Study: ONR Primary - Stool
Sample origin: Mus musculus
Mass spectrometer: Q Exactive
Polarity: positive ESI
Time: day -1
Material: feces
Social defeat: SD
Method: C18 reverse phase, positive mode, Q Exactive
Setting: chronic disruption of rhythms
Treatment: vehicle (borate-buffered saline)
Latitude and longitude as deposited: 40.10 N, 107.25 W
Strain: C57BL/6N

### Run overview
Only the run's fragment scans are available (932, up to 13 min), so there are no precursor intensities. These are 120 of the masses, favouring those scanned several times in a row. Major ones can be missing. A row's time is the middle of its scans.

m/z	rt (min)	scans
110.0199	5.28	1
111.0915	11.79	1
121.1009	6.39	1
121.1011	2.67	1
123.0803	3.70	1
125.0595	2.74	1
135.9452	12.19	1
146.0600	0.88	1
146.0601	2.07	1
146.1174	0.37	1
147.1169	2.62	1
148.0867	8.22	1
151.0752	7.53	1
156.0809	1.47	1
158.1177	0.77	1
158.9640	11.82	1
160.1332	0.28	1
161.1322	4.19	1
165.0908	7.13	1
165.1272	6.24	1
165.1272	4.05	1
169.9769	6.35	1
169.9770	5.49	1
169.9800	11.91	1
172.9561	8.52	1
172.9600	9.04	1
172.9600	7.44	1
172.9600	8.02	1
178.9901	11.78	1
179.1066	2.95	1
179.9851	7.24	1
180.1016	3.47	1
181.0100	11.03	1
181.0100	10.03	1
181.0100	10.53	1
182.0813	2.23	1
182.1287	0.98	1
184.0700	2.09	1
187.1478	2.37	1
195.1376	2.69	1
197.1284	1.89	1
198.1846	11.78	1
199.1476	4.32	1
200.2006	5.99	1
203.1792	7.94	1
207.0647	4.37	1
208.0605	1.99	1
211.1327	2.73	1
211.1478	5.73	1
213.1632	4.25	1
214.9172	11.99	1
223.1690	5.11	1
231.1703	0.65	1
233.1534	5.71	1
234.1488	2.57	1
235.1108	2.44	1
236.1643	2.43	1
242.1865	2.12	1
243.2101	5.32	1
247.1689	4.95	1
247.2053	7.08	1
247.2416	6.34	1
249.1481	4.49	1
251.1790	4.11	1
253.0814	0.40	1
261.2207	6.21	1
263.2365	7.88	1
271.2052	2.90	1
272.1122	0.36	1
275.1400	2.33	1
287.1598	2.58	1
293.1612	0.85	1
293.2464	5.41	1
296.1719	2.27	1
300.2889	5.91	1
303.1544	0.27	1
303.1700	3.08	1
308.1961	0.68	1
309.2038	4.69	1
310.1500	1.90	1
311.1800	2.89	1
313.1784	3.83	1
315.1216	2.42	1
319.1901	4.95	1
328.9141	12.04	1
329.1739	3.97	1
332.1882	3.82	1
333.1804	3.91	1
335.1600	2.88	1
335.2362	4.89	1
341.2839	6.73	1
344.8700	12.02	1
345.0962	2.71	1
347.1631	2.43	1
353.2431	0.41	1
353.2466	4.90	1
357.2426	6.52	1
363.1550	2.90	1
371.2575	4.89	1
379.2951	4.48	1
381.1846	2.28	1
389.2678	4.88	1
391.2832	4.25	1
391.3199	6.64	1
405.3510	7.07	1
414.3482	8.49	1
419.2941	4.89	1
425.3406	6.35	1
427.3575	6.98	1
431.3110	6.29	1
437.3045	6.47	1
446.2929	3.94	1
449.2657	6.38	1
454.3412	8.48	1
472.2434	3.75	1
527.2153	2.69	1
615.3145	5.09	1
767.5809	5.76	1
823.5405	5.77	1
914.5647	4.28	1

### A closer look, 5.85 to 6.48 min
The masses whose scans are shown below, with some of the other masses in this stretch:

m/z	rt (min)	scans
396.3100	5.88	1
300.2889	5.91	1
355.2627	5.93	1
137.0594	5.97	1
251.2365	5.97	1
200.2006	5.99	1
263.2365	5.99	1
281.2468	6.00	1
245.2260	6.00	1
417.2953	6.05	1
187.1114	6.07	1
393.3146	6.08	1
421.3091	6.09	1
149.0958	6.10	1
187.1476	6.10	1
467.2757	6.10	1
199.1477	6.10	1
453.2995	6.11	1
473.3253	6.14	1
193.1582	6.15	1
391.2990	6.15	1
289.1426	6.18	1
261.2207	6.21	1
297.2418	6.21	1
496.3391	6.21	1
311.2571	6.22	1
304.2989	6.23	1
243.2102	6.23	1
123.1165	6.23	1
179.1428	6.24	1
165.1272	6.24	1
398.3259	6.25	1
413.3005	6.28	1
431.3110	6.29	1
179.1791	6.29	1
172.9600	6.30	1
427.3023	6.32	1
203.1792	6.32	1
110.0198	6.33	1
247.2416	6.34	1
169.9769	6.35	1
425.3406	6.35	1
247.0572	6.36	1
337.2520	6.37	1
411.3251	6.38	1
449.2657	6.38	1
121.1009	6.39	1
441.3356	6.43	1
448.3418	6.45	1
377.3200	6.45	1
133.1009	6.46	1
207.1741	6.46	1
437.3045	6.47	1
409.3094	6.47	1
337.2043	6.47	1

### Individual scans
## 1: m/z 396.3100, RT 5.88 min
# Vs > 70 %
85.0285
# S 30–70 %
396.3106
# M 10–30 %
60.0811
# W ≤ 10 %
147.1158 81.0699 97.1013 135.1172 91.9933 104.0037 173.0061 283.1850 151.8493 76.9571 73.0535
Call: Composition C23H42NO4+; not identified further. Likely class: Fatty Acyls.
Peak assignments:
60.0811 C3H10N+
81.0699 C6H9+
85.0285 C4H5O2+
97.1013 C7H13+
135.1172 C10H15+
147.1158 C11H15+
396.3106 C23H42NO4+ (precursor)

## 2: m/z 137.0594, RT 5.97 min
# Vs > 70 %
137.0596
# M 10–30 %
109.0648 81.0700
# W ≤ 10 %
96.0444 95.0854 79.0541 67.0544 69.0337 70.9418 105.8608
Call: Composition C8H9O2+; not identified further.
Peak assignments:
67.0544 C5H7+ loss of C3H2O2
69.0337 C4H5O+ loss of C4H4O
79.0541 C6H7+ loss of C2H2O2
81.0700 C6H9+ loss of C2O2
109.0648 C7H9O+ loss of CO
137.0596 C8H9O2+ (precursor)

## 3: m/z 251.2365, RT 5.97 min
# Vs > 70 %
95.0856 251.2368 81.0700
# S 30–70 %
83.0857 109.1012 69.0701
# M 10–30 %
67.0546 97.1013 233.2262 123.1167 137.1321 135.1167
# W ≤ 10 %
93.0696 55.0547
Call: Composition C17H31O+; not identified further.
Peak assignments:
55.0547 C4H7+
67.0546 C5H7+
69.0701 C5H9+
81.0700 C6H9+
83.0857 C6H11+
93.0696 C7H9+
95.0856 C7H11+
97.1013 C7H13+
109.1012 C8H13+
123.1167 C9H15+
135.1167 C10H15+
137.1321 C10H17+
233.2262 C17H29+ loss of H2O
251.2368 C17H31O+ (precursor)

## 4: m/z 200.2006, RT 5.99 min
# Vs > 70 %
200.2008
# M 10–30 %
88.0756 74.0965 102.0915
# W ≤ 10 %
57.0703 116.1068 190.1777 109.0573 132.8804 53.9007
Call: Likely formula C12H25NO ([M+H]+, ion C12H26NO+).
Structure candidates for C12H25NO [M+H]+, most likely first:
Dodecanamide, CCCCCCCCCCCC(N)=O 0.27
4-octylmorpholine, CCCCCCCCN1CCOCC1 0.06
other 0.67
Peak assignments:
57.0703 C4H9+
74.0965 C4H12N+
88.0756 C4H10NO+
102.0915 C5H12NO+ loss of C7H14
116.1068 C6H14NO+ loss of C6H12
200.2008 C12H26NO+ (precursor)

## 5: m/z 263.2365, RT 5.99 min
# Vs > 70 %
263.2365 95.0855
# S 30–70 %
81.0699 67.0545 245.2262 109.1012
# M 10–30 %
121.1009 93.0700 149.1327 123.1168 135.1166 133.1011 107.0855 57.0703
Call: Composition C18H31O+; not identified further. Likely class: Fatty Acyls.
Peak assignments:
57.0703 C4H9+
67.0545 C5H7+
81.0699 C6H9+
93.0700 C7H9+
95.0855 C7H11+
107.0855 C8H11+
109.1012 C8H13+
121.1009 C9H13+
123.1168 C9H15+
133.1011 C10H13+
135.1166 C10H15+
149.1327 C11H17+
245.2262 C18H29+ loss of H2O
263.2365 C18H31O+ (precursor)

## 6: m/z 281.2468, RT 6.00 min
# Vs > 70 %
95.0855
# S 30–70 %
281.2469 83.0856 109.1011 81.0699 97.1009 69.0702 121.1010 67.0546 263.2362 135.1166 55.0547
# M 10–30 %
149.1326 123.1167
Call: Composition C18H33O2+; not identified further.
Peak assignments:
55.0547 C4H7+
67.0546 C5H7+
69.0702 C5H9+
81.0699 C6H9+
83.0856 C6H11+
95.0855 C7H11+
97.1009 C7H13+
109.1011 C8H13+
121.1010 C9H13+
123.1167 C9H15+
135.1166 C10H15+
149.1326 C11H17+
263.2362 C18H31O+ loss of H2O
281.2469 C18H33O2+ (precursor)

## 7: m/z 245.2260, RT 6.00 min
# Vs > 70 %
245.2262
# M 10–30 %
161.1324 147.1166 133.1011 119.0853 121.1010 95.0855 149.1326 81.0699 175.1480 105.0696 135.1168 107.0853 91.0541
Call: Composition C18H29+; not identified further.
Peak assignments:
81.0699 C6H9+
91.0541 C7H7+
95.0855 C7H11+
105.0696 C8H9+
107.0853 C8H11+
119.0853 C9H11+
121.1010 C9H13+
133.1011 C10H13+
135.1168 C10H15+
147.1166 C11H15+ loss of C7H14
149.1326 C11H17+ loss of C7H12
161.1324 C12H17+ loss of C6H12
175.1480 C13H19+ loss of C5H10
245.2262 C18H29+ (precursor)

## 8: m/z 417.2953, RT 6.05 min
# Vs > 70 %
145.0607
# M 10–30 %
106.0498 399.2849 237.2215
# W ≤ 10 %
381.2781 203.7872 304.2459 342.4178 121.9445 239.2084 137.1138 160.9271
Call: Likely formula C21H40N2O6 ([M+H]+, ion C21H41N2O6+). Likely class: Carboxylic acids and derivatives.
Structure candidates for C21H40N2O6 [M+H]+, most likely first:
CCCCCCCCCCCCCC(O)CC(=O)NCC(=O)NC(CO)C(=O)O (in silico) 0.14
CC(C)CCCCCCCCCCC(O)CC(=O)NCC(=O)NC(CO)C(=O)O (in silico) 0.06
other 0.80
Peak assignments:
106.0498 C3H8NO3+
145.0607 C5H9N2O3+
237.2215 C16H29O+
399.2849 C21H39N2O5+ loss of H2O

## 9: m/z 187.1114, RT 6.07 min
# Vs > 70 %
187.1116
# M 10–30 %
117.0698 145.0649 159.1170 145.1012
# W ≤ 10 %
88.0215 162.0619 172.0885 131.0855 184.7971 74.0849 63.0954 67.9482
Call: Composition C13H15O+; not identified further.
Peak assignments:
117.0698 C9H9+ loss of C4H6O
131.0855 C10H11+ loss of C3H4O
145.0649 C10H9O+ loss of C3H6
145.1012 C11H13+ loss of C2H2O
159.1170 C12H15+ loss of CO
172.0885 C12H12O+•
187.1116 C13H15O+ (precursor)

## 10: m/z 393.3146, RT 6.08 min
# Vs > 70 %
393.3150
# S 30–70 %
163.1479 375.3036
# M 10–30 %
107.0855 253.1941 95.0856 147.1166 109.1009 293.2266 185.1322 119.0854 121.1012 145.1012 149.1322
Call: Composition C28H41O+; not identified further.
Peak assignments:
95.0856 C7H11+
107.0855 C8H11+
109.1009 C8H13+
119.0854 C9H11+
121.1012 C9H13+
145.1012 C11H13+
147.1166 C11H15+
149.1322 C11H17+
163.1479 C12H19+
185.1322 C14H17+
253.1941 C19H25+
293.2266 C22H29+
375.3036 C28H39+ loss of H2O
393.3150 C28H41O+ (precursor)

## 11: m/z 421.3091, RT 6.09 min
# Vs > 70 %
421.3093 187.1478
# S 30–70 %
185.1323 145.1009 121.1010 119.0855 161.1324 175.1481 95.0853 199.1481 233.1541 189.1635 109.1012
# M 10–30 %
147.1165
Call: Composition C29H41O2+; not identified further.
Peak assignments:
95.0853 C7H11+
109.1012 C8H13+
119.0855 C9H11+
121.1010 C9H13+
145.1009 C11H13+
147.1165 C11H15+
161.1324 C12H17+
175.1481 C13H19+
185.1323 C14H17+
187.1478 C14H19+
189.1635 C14H21+
199.1481 C15H19+
233.1541 C15H21O2+
421.3093 C29H41O2+ (precursor)

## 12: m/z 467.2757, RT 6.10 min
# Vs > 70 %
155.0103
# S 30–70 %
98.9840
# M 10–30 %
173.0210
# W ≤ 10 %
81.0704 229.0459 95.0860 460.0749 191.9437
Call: Likely formula C22H43O8P ([M+H]+, ion C22H44O8P+). Likely class: Glycerophospholipids.
Peak assignments:
81.0704 C6H9+
95.0860 C7H11+
98.9840 H4O4P+
155.0103 C3H8O5P+
173.0210 C3H10O6P+

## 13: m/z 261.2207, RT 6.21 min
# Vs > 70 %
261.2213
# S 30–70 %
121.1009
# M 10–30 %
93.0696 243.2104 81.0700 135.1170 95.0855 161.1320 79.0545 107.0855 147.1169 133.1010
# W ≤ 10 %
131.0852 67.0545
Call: Composition C18H29O+; not identified further.
Peak assignments:
67.0545 C5H7+
79.0545 C6H7+
81.0700 C6H9+
93.0696 C7H9+
95.0855 C7H11+
107.0855 C8H11+
121.1009 C9H13+
131.0852 C10H11+
133.1010 C10H13+
135.1170 C10H15+
147.1169 C11H15+
161.1320 C12H17+
243.2104 C18H27+ loss of H2O
261.2213 C18H29O+ (precursor)

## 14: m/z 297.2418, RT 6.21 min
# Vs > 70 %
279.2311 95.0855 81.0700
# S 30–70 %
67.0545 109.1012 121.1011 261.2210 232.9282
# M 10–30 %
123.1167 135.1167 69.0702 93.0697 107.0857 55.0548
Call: Composition C18H33O3+; not identified further.
Peak assignments:
55.0548 C4H7+
67.0545 C5H7+
69.0702 C5H9+
81.0700 C6H9+
93.0697 C7H9+
95.0855 C7H11+
107.0857 C8H11+
109.1012 C8H13+
121.1011 C9H13+
123.1167 C9H15+
135.1167 C10H15+
261.2210 C18H29O+ loss of 2 H2O
279.2311 C18H31O2+ loss of H2O

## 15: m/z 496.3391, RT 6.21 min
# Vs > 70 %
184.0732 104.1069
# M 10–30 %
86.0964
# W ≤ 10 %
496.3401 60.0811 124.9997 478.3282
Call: Fragments are those of a lysophosphatidylcholine. Mass fits LPC 16:0, C24H50NO7P, as [M+H]+.
Peak assignments:
60.0811 C3H10N+
86.0964 C5H12N+
104.1069 C5H14NO+
124.9997 C2H6O4P+
184.0732 C5H15NO4P+
496.3401 C24H51NO7P+ (precursor)

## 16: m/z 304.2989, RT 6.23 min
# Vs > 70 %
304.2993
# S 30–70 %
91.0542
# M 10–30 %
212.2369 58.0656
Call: [M]+ of C21H38N: Benzododecinium, CCCCCCCCCCCC[N+](C)(C)Cc1ccccc1, or an isomer much like it. Likely class: Benzene and substituted derivatives.
Peak assignments:
58.0656 C3H8N+
91.0542 C7H7+
212.2369 C14H30N+ loss of C7H8
304.2993 C21H38N+ (precursor)

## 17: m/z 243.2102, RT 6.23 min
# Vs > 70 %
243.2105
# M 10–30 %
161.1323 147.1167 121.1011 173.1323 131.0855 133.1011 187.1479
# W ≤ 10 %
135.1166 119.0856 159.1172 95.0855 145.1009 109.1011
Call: Composition C18H27+; not identified further.
Peak assignments:
95.0855 C7H11+
109.1011 C8H13+
119.0856 C9H11+
121.1011 C9H13+
131.0855 C10H11+
133.1011 C10H13+
135.1166 C10H15+
145.1009 C11H13+ loss of C7H14
147.1167 C11H15+ loss of C7H12
159.1172 C12H15+ loss of C6H12
161.1323 C12H17+ loss of C6H10
173.1323 C13H17+ loss of C5H10
187.1479 C14H19+ loss of C4H8
243.2105 C18H27+ (precursor)

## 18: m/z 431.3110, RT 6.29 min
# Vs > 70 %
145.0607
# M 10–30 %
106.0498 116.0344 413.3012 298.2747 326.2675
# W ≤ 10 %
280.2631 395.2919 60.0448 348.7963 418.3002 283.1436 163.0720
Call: Likely formula C22H42N2O6 ([M+H]+, ion C22H43N2O6+). Likely class: Carboxylic acids and derivatives.
Peak assignments:
60.0448 C2H6NO+
106.0498 C3H8NO3+
116.0344 C4H6NO3+
145.0607 C5H9N2O3+
280.2631 C18H34NO+
298.2747 C18H36NO2+
413.3012 C22H41N2O5+ loss of H2O

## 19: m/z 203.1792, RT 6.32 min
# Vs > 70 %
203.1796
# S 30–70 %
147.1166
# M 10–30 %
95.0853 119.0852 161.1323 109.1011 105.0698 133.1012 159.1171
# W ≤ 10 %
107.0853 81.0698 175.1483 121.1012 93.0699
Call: Composition C15H23+; not identified further.
Peak assignments:
81.0698 C6H9+
93.0699 C7H9+
95.0853 C7H11+
105.0698 C8H9+ loss of C7H14
107.0853 C8H11+ loss of C7H12
109.1011 C8H13+ loss of C7H10
119.0852 C9H11+ loss of C6H12
121.1012 C9H13+ loss of C6H10
133.1012 C10H13+ loss of C5H10
147.1166 C11H15+ loss of C4H8
159.1171 C12H15+ loss of C3H8
161.1323 C12H17+ loss of C3H6
175.1483 C13H19+ loss of C2H4
203.1796 C15H23+ (precursor)

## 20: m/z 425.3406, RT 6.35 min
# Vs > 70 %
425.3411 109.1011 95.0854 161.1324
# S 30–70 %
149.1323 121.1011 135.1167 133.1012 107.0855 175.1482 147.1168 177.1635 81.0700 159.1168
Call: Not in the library, but it fragments like a known compound (CC(=CCCC(C)C1CCC2(C)C3=CCC4C(C)(C)C(=O)CCC4(C)C3CCC12C)C(=O)O) offset by -30.0106 = -CH2O. That gives C29H44O2 ([M+H]+). The scaffold is a hypothesis.
Peak assignments:
81.0700 C6H9+
95.0854 C7H11+
107.0855 C8H11+
109.1011 C8H13+
121.1011 C9H13+
133.1012 C10H13+
135.1167 C10H15+
147.1168 C11H15+
149.1323 C11H17+
159.1168 C12H15+
161.1324 C12H17+
175.1482 C13H19+
177.1635 C13H21+
425.3411 C29H45O2+ (precursor)

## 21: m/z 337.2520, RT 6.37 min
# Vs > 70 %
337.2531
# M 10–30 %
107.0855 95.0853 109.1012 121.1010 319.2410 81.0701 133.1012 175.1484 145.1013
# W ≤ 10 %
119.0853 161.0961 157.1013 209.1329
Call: Composition C24H33O+; not identified further.
Peak assignments:
81.0701 C6H9+
95.0853 C7H11+
107.0855 C8H11+
109.1012 C8H13+
119.0853 C9H11+
121.1010 C9H13+
133.1012 C10H13+
145.1013 C11H13+
157.1013 C12H13+
161.0961 C11H13O+
175.1484 C13H19+
209.1329 C16H17+
319.2410 C24H31+ loss of H2O
337.2531 C24H33O+ (precursor)

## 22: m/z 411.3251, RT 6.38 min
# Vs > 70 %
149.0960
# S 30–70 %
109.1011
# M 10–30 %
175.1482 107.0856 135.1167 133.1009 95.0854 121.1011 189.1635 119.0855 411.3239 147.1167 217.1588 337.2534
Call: Composition C28H43O2+; not identified further.
Peak assignments:
95.0854 C7H11+
107.0856 C8H11+
109.1011 C8H13+
119.0855 C9H11+
121.1011 C9H13+
133.1009 C10H13+
135.1167 C10H15+
147.1167 C11H15+
149.0960 C10H13O+
175.1482 C13H19+
189.1635 C14H21+
217.1588 C15H21O+
337.2534 C24H33O+ loss of C4H10O
411.3239 C28H43O2+ (precursor)

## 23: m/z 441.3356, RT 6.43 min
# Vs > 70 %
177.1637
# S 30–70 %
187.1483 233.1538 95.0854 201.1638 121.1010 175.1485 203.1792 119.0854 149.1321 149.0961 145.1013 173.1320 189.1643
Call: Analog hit: Obeticholic acid | CCC1C(O)C2C3CCC(C(C)CCC(=O)O)C3(C)CCC2C2(C)CCC(O)CC12 | [M+H-2H2O]+ | delta +56.0262 | +C3H4O. That gives C29H45O3+. The link is tentative.
Peak assignments:
95.0854 C7H11+
119.0854 C9H11+
121.1010 C9H13+
145.1013 C11H13+
149.0961 C10H13O+
149.1321 C11H17+
173.1320 C13H17+
175.1485 C13H19+
177.1637 C13H21+
187.1483 C14H19+
189.1643 C14H21+
201.1638 C15H21+
203.1792 C15H23+
233.1538 C15H21O2+

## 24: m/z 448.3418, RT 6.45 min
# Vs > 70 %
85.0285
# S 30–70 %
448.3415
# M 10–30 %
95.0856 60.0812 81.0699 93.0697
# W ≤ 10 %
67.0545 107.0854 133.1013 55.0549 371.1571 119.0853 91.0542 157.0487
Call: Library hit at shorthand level: CAR 20:4 | C27H45NO4 | [M+H]+. (acylcarnitine).
Peak assignments:
60.0812 C3H10N+
67.0545 C5H7+
81.0699 C6H9+
85.0285 C4H5O2+
91.0542 C7H7+
93.0697 C7H9+
95.0856 C7H11+
107.0854 C8H11+
119.0853 C9H11+
133.1013 C10H13+
448.3415 C27H46NO4+ (precursor)

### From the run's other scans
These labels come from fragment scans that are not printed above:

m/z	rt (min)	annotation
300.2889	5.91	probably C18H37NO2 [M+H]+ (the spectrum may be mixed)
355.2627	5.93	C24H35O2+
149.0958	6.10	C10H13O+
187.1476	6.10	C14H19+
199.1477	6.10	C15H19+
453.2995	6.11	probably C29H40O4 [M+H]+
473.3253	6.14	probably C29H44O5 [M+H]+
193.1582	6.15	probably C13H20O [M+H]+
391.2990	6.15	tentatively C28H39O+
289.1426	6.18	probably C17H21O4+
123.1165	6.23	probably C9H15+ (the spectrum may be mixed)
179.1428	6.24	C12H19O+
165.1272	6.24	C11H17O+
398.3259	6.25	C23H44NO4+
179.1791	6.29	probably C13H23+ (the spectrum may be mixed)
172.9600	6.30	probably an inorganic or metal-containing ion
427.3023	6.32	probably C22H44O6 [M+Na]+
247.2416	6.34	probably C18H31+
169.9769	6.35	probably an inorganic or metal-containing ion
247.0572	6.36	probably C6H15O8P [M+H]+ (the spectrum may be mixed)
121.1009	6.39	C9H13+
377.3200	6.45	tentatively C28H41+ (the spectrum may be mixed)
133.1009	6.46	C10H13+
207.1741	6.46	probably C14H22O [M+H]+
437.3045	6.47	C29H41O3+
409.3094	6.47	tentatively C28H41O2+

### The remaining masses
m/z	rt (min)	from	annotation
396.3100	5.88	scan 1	C23H42NO4+
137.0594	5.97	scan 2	C8H9O2+
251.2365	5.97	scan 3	C17H31O+
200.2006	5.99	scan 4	probably C12H25NO [M+H]+
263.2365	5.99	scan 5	C18H31O+
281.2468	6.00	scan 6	C18H33O2+
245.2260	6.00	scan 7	C18H29+
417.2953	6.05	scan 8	probably C21H40N2O6 [M+H]+
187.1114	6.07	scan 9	C13H15O+
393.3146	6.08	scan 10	C28H41O+
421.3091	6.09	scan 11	C29H41O2+
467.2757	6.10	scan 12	probably C22H43O8P [M+H]+
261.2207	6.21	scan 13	C18H29O+
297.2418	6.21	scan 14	C18H33O3+
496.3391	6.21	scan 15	LPC 16:0, C24H50NO7P [M+H]+
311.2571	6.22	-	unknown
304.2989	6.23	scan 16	Benzododecinium or an isomer, C21H38N [M]+, usually a lab contaminant
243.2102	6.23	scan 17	C18H27+
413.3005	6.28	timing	probably [M+H-H2O]+ of the molecule that gives 431.3110 (C22H42N2O6)
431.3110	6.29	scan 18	probably C22H42N2O6 [M+H]+
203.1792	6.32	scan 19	C15H23+
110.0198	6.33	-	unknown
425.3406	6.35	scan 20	probably C29H44O2 [M+H]+
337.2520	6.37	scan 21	C24H33O+
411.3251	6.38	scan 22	C28H43O2+
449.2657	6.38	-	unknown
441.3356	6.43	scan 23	C29H45O3+
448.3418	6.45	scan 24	putatively CAR 20:4, C27H45NO4 [M+H]+
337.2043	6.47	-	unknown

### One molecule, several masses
- At 6.29 min, 2 masses probably come from one molecule, C22H42N2O6: 431.3110 [M+H]+ and 413.3005 [M+H-H2O]+.